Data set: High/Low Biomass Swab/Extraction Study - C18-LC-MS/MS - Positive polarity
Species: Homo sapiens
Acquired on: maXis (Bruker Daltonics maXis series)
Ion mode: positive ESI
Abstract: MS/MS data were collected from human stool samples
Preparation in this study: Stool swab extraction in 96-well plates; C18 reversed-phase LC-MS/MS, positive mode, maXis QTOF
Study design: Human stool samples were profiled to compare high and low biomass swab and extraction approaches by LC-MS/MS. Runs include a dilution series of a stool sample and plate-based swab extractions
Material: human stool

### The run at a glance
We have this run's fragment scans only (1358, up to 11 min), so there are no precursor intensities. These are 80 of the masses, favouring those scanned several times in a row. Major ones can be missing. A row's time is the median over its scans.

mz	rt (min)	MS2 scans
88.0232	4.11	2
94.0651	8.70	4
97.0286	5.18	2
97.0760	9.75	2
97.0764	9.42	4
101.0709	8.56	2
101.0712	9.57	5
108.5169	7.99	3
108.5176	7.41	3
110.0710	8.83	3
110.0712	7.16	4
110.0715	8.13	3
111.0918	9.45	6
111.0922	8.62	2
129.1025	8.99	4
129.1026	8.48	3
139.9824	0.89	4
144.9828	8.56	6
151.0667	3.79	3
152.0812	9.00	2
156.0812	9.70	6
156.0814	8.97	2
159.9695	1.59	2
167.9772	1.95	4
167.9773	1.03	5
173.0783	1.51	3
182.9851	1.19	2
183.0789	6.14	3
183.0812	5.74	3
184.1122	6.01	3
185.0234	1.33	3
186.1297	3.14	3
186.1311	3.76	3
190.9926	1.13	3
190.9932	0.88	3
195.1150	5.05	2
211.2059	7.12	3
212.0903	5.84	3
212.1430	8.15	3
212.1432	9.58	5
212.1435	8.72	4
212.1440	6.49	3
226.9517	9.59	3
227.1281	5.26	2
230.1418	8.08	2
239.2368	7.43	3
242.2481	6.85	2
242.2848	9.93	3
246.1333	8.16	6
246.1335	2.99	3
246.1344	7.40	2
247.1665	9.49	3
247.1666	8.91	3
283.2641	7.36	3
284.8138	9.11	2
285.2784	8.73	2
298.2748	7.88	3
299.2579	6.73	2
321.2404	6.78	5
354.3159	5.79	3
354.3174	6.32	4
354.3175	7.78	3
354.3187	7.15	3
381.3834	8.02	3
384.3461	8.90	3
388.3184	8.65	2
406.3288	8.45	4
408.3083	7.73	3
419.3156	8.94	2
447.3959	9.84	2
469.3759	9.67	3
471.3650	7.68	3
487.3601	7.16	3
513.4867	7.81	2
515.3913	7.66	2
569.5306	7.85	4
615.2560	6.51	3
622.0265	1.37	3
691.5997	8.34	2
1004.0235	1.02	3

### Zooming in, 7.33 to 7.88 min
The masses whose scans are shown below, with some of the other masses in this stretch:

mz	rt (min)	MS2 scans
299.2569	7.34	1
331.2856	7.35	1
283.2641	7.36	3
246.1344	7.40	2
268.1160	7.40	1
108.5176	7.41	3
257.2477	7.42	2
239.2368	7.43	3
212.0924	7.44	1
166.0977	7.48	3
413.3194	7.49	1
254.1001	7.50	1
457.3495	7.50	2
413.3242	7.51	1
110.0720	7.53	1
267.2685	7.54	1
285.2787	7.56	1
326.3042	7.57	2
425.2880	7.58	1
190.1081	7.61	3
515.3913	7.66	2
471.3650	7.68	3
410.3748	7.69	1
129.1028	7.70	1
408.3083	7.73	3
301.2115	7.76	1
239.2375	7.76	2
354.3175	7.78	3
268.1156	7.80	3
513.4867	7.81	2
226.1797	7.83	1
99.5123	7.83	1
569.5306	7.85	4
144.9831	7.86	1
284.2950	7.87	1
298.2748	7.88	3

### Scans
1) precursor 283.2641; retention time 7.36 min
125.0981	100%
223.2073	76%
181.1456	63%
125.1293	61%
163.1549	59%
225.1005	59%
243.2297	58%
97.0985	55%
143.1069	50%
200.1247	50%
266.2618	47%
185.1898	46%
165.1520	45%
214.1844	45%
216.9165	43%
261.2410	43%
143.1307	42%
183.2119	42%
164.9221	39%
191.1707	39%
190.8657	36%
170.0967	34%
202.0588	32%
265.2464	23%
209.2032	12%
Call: Tentative composition C18H35O2+. Some main peaks are unassigned, so the spectrum may be mixed.

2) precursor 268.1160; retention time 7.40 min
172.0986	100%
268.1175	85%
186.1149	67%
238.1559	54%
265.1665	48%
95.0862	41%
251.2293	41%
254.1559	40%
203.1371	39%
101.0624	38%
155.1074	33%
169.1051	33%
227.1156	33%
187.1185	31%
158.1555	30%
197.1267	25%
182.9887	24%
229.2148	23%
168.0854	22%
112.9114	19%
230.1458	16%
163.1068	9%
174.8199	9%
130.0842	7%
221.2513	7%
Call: By mass alone: 163.1068 C6H15N2O3+, 95.0862 C7H11+.

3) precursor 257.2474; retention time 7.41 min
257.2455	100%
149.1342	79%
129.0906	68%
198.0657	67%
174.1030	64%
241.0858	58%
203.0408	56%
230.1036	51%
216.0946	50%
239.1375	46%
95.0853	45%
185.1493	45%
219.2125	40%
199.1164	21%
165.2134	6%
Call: Tentative composition C16H33O2+. This scan alone may not settle the call.

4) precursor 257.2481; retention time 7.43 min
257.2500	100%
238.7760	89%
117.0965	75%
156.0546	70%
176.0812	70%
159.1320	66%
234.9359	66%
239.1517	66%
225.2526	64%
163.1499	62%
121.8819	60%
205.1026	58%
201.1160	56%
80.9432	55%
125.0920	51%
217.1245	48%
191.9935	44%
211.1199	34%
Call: Tentative composition C16H33O2+. This scan alone may not settle the call. Some main peaks are unassigned, so the spectrum may be mixed.

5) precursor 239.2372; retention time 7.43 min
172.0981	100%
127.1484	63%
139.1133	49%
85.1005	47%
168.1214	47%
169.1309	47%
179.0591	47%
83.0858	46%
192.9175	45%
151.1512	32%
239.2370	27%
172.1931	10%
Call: Tentative composition C16H31O+. Another ion of the same compound would help confirm this. Some main peaks are unassigned, so the spectrum may be mixed.

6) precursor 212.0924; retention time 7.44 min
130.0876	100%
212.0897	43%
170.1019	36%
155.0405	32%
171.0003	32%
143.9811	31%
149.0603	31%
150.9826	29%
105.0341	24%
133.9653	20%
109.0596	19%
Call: Tentative composition C10H14NO4+. This spectrum alone may not be enough to confirm it.

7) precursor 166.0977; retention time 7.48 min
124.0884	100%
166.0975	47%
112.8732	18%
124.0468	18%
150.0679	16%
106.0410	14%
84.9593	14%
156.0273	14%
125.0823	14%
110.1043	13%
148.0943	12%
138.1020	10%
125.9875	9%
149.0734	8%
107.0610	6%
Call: Tentative composition C8H12N3O+. This scan alone may not settle the call.

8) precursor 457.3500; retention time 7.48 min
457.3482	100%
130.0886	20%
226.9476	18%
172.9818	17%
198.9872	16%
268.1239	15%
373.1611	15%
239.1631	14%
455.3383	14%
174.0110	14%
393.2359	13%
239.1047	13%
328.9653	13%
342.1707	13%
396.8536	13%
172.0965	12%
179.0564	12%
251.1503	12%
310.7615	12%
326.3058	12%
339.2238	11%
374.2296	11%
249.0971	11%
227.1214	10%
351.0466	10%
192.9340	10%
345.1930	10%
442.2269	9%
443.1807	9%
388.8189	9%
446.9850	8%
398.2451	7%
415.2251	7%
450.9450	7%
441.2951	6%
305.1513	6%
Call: The ion is C24H50NaO6+. Another ion of the same compound would help confirm this.

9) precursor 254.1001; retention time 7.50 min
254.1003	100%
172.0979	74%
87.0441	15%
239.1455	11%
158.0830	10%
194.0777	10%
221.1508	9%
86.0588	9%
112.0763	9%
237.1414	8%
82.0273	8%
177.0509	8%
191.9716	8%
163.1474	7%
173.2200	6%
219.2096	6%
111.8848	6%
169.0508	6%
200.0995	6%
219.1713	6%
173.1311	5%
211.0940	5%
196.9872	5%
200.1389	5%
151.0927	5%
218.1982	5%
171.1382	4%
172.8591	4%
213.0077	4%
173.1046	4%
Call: Ion C10H17NNaO5+, likely [M+Na]+ of C10H17NO5; structure open. This scan alone may not settle the call. (p = 0.80).
Annotated peaks:
86.0588: C4H8NO+
87.0441: C4H7O2+
112.0763: C6H10NO+
169.0508: C8H9O4+
172.0979: C8H14NO3+ (loss of C2H3NaO2)
177.0509: C8H10NaO3+ (loss of C2H7NO2)
194.0777: C8H13NNaO3+ (loss of C2H4O2)
211.0940: C9H16NaO4+ (loss of HNCO)
254.1003: C10H17NNaO5+ (precursor)
Chance of each structure for C10H17NO5 [M+Na]+:
0.34 2-[acetyl(2-acetyloxyethyl)amino]ethyl acetate, CC(=O)OCCN(CCOC(C)=O)C(C)=O
0.03 (2-acetamido-3-acetyloxybutyl) acetate, CC(=O)NC(COC(C)=O)C(C)OC(C)=O
0.63 other

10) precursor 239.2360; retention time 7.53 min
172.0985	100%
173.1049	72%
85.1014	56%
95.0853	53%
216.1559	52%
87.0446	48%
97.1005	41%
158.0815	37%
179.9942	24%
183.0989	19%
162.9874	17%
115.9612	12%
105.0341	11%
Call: Tentative composition C16H31O+. This scan alone may not settle the call.

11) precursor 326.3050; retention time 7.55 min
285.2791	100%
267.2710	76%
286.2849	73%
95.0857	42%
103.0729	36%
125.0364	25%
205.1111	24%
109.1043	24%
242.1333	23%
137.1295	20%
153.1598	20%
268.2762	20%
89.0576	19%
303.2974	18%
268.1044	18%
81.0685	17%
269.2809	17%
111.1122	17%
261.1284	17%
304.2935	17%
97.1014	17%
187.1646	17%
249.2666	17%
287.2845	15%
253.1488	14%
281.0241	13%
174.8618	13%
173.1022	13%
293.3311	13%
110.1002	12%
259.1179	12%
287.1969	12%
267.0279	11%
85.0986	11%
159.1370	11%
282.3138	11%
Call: The ion is C20H40NO2+.

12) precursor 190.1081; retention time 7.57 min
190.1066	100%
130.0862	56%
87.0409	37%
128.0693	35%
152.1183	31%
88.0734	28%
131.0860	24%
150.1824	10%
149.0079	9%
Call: Tentative composition C8H16NO4+.

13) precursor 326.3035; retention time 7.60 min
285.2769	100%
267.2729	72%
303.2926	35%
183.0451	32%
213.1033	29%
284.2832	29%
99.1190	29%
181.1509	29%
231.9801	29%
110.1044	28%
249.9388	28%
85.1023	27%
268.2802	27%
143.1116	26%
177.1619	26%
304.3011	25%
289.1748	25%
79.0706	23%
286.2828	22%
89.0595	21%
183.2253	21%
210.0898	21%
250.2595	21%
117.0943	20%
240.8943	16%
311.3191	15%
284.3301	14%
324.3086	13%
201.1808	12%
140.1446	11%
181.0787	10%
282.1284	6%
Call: The ion is C20H40NO2+. This scan alone may not settle the call. Some main peaks are unassigned, so the spectrum may be mixed.

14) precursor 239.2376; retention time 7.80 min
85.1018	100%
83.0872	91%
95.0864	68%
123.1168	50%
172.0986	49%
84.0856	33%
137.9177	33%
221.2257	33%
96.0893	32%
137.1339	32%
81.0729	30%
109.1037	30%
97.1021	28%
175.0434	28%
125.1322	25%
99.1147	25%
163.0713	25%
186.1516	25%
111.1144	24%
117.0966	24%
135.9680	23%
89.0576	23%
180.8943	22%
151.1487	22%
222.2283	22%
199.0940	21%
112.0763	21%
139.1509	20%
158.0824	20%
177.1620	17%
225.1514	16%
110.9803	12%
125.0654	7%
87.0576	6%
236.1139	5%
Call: The ion is C16H31O+. Some main peaks are unassigned, so the spectrum may be mixed.

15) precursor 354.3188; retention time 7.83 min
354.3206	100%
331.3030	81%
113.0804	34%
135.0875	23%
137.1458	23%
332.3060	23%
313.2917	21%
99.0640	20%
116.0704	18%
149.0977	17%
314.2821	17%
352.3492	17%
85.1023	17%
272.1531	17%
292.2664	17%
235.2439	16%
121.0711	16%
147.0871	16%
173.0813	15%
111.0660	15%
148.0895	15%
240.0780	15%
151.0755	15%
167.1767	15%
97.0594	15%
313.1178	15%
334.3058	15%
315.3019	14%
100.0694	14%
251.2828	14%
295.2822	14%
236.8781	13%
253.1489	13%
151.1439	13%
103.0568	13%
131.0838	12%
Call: By mass alone: 116.0704 C5H10NO2+, 85.1023 C6H13+.

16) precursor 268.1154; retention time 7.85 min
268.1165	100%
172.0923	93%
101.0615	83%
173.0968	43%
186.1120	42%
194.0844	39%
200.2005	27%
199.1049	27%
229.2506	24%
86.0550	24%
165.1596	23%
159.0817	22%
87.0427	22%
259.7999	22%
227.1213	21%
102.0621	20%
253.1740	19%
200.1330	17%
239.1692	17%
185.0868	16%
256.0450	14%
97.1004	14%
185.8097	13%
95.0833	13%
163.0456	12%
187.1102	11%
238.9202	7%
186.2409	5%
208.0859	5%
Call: By mass alone: 97.1004 C7H13+, 87.0427 C4H7O2+.

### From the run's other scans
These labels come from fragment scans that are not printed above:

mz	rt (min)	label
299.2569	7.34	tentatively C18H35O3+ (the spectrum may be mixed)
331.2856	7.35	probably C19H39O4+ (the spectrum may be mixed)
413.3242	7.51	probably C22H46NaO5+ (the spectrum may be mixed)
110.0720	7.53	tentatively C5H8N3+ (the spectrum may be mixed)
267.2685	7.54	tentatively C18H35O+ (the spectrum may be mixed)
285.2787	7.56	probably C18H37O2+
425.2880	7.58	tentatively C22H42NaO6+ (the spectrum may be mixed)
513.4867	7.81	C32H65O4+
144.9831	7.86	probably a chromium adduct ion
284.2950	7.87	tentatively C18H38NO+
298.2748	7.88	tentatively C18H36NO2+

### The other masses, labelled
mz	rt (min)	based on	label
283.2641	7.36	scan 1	tentatively C18H35O2+ (the spectrum may be mixed)
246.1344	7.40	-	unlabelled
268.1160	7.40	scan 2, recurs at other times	unlabelled (perhaps background, or a peak's tail)
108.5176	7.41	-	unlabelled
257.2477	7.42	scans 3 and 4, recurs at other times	tentatively C16H33O2+ (perhaps background, or a peak's tail)
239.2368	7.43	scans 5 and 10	tentatively C16H31O+ (the spectrum may be mixed)
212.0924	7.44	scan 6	tentatively C10H14NO4+
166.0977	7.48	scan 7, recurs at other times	tentatively C8H12N3O+ (perhaps background, or a peak's tail)
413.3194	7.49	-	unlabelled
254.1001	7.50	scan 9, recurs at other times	probably C10H17NO5 [M+Na]+ (perhaps background, or a peak's tail)
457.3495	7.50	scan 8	probably C24H50NaO6+
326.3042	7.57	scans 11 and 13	probably C20H40NO2+
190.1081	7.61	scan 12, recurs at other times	tentatively C8H16NO4+ (perhaps background, or a peak's tail)
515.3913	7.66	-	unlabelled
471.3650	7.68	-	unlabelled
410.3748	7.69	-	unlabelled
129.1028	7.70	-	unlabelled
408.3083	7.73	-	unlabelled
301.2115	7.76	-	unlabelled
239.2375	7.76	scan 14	probably C16H31O+ (the spectrum may be mixed)
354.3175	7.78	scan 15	unlabelled
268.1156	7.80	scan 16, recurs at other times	unlabelled (perhaps background, or a peak's tail)
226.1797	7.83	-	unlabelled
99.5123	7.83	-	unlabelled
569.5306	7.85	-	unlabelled